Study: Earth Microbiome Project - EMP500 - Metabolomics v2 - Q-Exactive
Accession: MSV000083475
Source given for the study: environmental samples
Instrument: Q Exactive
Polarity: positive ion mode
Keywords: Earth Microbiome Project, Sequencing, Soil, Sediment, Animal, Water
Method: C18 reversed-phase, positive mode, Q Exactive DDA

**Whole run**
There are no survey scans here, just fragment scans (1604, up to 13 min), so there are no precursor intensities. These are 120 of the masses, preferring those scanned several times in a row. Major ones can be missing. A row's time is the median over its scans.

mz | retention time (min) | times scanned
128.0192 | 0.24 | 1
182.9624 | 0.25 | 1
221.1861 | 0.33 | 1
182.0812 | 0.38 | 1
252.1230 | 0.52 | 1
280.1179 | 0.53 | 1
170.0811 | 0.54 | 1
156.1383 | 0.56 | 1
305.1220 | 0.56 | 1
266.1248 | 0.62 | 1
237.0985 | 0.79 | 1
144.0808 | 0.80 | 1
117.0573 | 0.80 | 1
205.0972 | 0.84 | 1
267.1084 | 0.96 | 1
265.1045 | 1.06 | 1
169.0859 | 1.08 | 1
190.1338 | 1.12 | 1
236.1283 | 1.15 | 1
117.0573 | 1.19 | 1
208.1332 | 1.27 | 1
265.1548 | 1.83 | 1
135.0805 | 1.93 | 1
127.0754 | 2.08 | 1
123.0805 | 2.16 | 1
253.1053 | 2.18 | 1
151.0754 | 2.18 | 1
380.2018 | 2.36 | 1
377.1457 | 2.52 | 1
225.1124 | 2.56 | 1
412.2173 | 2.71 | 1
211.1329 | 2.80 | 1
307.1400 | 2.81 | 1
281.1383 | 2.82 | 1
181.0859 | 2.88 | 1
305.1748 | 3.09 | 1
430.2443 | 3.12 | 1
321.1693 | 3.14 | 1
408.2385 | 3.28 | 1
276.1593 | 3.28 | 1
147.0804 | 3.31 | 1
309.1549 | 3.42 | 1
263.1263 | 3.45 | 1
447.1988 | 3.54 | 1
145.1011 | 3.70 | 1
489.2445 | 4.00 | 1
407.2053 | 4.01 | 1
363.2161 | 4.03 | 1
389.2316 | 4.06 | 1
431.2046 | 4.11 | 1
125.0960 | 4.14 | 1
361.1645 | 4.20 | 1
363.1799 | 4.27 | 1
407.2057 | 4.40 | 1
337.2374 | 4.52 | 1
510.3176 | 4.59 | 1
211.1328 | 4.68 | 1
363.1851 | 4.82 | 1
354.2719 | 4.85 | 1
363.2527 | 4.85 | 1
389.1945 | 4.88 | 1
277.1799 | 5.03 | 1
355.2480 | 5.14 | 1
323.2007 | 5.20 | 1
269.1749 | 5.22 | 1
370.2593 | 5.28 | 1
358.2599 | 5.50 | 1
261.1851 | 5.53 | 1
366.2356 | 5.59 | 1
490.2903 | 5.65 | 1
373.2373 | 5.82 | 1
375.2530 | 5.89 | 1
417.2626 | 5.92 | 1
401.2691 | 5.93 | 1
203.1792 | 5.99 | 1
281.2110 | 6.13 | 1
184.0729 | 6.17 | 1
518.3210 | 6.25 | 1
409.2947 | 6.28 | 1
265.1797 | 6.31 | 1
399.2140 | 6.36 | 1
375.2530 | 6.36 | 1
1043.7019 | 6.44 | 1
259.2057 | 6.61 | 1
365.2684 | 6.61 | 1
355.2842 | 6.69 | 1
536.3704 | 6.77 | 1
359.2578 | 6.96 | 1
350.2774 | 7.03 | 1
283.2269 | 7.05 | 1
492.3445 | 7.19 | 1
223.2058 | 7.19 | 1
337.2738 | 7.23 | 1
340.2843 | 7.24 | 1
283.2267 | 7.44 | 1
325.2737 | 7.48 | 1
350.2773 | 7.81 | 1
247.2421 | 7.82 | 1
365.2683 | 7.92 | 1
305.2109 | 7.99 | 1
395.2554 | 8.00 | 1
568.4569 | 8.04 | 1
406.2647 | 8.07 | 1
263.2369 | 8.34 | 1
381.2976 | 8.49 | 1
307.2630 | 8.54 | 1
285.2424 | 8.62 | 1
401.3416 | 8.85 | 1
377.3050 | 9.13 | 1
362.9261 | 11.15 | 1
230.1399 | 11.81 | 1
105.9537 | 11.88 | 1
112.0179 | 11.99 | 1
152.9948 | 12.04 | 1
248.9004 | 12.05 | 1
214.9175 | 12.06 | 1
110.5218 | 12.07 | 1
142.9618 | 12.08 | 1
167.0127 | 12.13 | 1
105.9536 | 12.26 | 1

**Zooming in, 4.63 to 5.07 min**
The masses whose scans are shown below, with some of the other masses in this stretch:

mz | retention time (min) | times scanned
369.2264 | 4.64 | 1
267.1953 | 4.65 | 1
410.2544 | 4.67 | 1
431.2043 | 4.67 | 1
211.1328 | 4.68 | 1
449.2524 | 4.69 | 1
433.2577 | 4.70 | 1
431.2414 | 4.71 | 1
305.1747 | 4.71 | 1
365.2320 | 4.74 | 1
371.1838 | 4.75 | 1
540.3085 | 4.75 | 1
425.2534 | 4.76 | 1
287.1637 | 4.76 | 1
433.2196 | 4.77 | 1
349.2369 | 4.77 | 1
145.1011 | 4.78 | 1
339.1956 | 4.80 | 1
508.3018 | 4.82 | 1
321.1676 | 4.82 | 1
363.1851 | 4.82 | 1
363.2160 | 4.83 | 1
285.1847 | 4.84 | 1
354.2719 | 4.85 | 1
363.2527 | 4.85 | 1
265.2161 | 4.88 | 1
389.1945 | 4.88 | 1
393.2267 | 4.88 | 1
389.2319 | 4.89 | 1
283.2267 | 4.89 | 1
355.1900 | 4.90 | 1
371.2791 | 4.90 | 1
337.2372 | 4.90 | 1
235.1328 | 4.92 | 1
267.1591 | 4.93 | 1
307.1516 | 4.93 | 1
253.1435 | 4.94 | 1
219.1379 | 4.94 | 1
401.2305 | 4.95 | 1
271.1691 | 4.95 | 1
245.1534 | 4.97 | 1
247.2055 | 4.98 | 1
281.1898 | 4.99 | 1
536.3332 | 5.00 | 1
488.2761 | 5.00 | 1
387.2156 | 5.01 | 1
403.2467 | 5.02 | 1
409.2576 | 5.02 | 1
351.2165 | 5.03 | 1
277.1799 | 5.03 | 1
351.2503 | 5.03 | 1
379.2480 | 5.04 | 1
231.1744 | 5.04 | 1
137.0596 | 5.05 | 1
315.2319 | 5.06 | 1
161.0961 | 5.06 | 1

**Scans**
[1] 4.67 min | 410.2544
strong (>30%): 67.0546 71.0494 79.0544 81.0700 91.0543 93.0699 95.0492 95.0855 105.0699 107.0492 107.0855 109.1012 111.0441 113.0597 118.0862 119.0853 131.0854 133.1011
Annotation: Fragment formulas: 113.0597 C6H9O2+, 95.0492 C6H7O+, 81.0700 C6H9+, 67.0546 C5H7+. Ion formula C22H36NO6+; adduct and structure open.

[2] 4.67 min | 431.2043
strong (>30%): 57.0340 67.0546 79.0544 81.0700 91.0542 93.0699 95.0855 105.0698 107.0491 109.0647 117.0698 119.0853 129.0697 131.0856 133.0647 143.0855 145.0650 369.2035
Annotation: Ion formula probably C22H32NaO7+.

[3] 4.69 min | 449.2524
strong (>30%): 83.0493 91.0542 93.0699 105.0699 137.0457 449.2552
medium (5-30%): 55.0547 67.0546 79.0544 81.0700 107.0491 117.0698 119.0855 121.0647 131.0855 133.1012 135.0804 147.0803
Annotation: Low-mass fragments fit 137.0457 C5H5N4O+, 105.0699 C8H9+, 93.0699 C7H9+, 91.0542 C7H7+, 83.0493 C5H7O+. Possible markers: 91.0542 (benzyl or tropylium).

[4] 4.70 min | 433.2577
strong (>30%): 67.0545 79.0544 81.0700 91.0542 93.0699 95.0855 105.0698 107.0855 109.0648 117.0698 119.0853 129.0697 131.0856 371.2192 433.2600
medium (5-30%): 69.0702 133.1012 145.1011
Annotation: Assigned ions: 93.0699 C7H9+, 81.0700 C6H9+, 79.0544 C6H7+. Ion formula probably C25H37O6+.

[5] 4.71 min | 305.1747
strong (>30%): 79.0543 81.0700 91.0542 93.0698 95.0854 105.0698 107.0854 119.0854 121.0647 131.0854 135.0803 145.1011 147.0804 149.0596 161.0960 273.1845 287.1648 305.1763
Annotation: Ion formula C18H25O4+; adduct and structure open.

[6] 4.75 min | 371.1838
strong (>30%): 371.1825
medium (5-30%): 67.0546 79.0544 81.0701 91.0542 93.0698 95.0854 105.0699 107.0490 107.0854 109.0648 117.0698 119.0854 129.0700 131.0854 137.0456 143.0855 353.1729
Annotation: Fragment formulas: 93.0698 C7H9+, 81.0701 C6H9+, 79.0544 C6H7+. Ion formula probably C20H28NaO5+.

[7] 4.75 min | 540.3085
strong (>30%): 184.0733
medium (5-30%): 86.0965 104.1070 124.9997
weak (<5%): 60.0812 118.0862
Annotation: Fragment formulas: 104.1070 C5H14NO+, 86.0965 C5H12N+. Ion formula probably C26H48NNaO7P+.

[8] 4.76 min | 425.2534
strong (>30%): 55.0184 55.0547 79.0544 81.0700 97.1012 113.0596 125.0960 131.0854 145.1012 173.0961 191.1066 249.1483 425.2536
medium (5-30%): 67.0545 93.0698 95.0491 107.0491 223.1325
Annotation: Assigned ions: 125.0960 C8H13O+, 55.0184 C3H3O+. Ion formula C23H37O7+; adduct and structure open.

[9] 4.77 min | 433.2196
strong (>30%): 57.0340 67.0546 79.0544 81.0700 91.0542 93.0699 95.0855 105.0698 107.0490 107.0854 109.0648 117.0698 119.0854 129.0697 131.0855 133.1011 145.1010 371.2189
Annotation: Ion formula C22H34NaO7+; adduct and structure open. This ion alone may not settle the call.

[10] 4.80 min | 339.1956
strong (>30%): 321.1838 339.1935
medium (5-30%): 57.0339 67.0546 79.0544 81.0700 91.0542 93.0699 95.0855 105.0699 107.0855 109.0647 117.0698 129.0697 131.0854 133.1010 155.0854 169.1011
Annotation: Fragment formulas: 321.1838 C22H25O2+, 93.0699 C7H9+, 91.0542 C7H7+, 81.0700 C6H9+, 79.0544 C6H7+, 67.0546 C5H7+. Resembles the [M+H]+ spectrum of Etonogestrel (C#CC1(O)CCC2C3CC=C4CC(=O)CCC4C3C(=C)CC21CC, m/z 325.2162); the precursor differs by +O -H2. So [M+H]+ of C22H26O3. The link is tentative.

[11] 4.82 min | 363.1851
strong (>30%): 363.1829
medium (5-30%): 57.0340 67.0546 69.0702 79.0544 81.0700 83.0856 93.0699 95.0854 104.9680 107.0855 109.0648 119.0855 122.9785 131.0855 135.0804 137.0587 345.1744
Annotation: Ranked ion formulas (unconfirmed): C18H27N4O2S+, score 0.23. Losses from the precursor: H2O to 345.1744. Low-mass fragments fit 109.0648 C7H9O+, 95.0854 C7H11+, 93.0699 C7H9+, 81.0700 C6H9+, 69.0702 C5H9+.

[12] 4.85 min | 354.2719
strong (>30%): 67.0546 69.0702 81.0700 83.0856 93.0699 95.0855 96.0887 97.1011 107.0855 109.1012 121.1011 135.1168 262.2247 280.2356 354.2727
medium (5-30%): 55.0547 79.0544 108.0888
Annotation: Ion formula C21H37O4+; adduct and structure open. Likely class: Glycerolipids. What was isolated is the M+1 isotope of that ion.

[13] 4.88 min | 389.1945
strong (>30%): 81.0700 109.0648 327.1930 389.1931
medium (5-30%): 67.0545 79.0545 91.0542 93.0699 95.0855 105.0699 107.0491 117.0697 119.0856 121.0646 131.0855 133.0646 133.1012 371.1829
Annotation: Ion formula probably C20H30NaO6+. This ion alone may not settle the call.

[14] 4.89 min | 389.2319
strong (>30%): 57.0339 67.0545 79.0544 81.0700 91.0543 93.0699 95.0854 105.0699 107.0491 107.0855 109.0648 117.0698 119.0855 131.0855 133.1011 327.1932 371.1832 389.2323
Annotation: Assigned ions: 81.0700 C6H9+, 79.0544 C6H7+. Ion formula probably C23H33O5+.

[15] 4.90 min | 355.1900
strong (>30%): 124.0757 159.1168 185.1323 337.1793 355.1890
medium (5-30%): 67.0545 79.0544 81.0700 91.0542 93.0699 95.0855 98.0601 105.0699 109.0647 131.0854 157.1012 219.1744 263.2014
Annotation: Assigned product ions: 337.1793 C22H25O3+, 185.1323 C14H17+, 159.1168 C12H15+, 105.0699 C8H9+, 93.0699 C7H9+, 81.0700 C6H9+. Ion formula probably C22H27O4+.

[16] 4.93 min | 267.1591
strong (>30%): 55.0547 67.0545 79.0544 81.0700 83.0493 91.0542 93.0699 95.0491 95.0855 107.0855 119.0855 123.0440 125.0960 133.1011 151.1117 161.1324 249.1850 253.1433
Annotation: Ion formula C15H23O4+; adduct and structure open. This scan alone may not settle the call.
Structure candidates, most likely first:
- CC1=COC2OC3(C)CCC4C(C)CCC1C24OO3 as [M+H]+, p=0.05
- Dihydroartemisinin, CC1CCC2C(C)C(O)OC3OC4(C)CCC1C32OO4 as [M+H-H2O]+, p=0.05
- other, p=0.90

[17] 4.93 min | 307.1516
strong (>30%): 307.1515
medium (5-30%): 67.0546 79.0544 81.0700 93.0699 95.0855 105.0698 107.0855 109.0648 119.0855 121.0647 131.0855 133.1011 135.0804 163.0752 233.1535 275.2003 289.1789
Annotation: Ion C15H24NaO5+, likely [M+Na]+ of C15H24O5; structure open. This scan alone may not settle the call.

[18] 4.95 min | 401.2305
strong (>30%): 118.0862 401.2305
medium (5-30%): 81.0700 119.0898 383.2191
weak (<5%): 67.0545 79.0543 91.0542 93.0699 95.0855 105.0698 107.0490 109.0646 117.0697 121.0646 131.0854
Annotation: Ion formula probably C22H34NaO5+. This scan alone may not settle the call. Some main peaks are unassigned, so the spectrum may be mixed.

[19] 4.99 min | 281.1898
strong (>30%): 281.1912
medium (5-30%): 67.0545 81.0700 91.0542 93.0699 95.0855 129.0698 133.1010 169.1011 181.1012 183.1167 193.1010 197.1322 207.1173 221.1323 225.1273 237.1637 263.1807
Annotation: Losses from the precursor: C4H8 to 225.1273. Low-mass fragments fit 169.1011 C13H13+, 95.0855 C7H11+, 93.0699 C7H9+, 81.0700 C6H9+, 67.0545 C5H7+.

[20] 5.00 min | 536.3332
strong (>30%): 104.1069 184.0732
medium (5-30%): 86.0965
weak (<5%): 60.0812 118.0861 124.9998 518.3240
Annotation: Fragments: 184.0732 C5H15NO4P+, 104.1069 C5H14NO+. A weak lead: LPC 18:2;O, C26H50NO8P, [M+H]+.

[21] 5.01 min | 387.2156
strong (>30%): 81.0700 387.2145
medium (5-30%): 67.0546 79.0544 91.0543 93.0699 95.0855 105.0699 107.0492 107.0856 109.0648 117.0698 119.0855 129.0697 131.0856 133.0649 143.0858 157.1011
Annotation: Ion formula probably C21H32NaO5+. This ion alone may not settle the call.

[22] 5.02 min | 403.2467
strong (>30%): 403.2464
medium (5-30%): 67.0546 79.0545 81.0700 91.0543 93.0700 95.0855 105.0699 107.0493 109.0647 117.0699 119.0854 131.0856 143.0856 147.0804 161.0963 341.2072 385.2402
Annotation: Ion formula probably C22H36NaO5+. This scan alone may not settle the call.
Structure candidates for C22H36O5 [M+Na]+, most likely first:
- Limaprost, CCCCC(C)CC(O)C=CC1C(O)CC(=O)C1CCCCC=CC(=O)O, p=0.33
- 16,16-dimethyl Prostaglandin E2, CCCCC(C)(C)C(O)C=CC1C(O)CC(=O)C1CC=CCCCC(=O)O, p=0.04
- C=CC(O)(CC=CC1C(O)CC(=O)C1CCCCCCC(=O)O)CCCC, p=0.04
- other, p=0.59

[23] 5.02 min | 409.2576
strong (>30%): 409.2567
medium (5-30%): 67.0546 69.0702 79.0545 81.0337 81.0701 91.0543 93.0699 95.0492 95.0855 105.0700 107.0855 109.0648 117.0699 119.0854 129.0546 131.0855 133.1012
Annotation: Ion formula probably C23H37O6+. This scan alone may not settle the call.
Structure candidates for C23H38O7 [M+H-H2O]+, most likely first:
- 2-glyceryl-prostaglandin H2, CCCCCC(O)C=CC1C2CC(OO2)C1CC=CCCCC(=O)OC(CO)CO, p=0.05
- CCCCCC(O)C=CC1C2CC(OO2)C1CC=CCCCC(=O)OCC(O)CO, p=0.04
- CCCCCC(O)C=CC1OC2CC(O2)C1CC=CCCCC(=O)OC(CO)CO, p=0.03
- other, p=0.88

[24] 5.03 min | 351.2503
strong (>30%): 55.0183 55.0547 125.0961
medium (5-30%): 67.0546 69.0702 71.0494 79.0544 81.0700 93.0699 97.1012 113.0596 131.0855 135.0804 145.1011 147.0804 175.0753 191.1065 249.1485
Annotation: Ranked ion formulas (unconfirmed): C19H36NaO4+, score 0.11. Low-mass fragments fit 125.0961 C8H13O+, 113.0596 C6H9O2+, 71.0494 C4H7O+, 55.0547 C4H7+, 55.0183 C3H3O+.

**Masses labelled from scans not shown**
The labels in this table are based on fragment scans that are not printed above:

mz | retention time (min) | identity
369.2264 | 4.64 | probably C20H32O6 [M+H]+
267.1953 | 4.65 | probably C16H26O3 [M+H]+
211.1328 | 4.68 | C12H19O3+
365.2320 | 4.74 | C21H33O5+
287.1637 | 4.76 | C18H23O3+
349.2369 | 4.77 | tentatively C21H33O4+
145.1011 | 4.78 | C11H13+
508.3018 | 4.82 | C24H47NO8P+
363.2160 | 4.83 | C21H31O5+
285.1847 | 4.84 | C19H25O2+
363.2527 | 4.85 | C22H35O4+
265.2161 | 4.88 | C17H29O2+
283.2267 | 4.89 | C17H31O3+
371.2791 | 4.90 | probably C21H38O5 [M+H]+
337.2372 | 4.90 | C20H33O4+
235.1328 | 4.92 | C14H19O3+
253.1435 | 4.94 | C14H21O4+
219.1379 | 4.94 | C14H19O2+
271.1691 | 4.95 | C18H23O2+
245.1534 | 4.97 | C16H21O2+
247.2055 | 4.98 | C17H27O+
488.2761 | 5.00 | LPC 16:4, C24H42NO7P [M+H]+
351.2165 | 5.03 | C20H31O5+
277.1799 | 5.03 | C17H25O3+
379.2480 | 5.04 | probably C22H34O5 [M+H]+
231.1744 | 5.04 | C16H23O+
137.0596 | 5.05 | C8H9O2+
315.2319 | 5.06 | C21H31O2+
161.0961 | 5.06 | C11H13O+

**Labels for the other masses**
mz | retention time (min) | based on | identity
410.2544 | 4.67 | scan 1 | C22H36NO6+
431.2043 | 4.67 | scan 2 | tentatively C22H32NaO7+
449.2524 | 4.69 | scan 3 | unlabelled
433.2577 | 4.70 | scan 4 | tentatively C25H37O6+
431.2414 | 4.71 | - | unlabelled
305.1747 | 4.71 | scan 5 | C18H25O4+
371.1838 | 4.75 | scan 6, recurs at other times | tentatively C20H28NaO5+ (perhaps background, or a peak's tail)
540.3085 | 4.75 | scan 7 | tentatively C26H48NNaO7P+
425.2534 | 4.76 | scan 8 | C23H37O7+
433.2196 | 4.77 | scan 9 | probably C22H34NaO7+
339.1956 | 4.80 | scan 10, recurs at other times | probably C22H26O3 [M+H]+ (perhaps background, or a peak's tail)
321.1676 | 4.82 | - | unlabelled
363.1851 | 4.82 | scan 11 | unlabelled
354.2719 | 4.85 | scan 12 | perhaps an isotope peak of C21H37O4+
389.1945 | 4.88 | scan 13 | tentatively C20H30NaO6+
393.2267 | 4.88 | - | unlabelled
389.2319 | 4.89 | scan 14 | tentatively C23H33O5+
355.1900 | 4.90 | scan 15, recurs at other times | tentatively C22H27O4+ (perhaps background, or a peak's tail)
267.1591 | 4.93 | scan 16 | probably C15H23O4+
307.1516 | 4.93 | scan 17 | probably C15H24O5 [M+Na]+
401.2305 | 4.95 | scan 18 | tentatively C22H34NaO5+ (the spectrum may be mixed)
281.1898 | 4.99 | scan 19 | unlabelled
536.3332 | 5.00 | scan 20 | tentatively LPC 18:2;O, C26H50NO8P [M+H]+
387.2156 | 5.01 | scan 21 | tentatively C21H32NaO5+
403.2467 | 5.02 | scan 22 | tentatively C22H36NaO5+
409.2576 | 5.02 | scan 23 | tentatively C23H37O6+
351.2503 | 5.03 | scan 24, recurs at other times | unlabelled (perhaps background, or a peak's tail)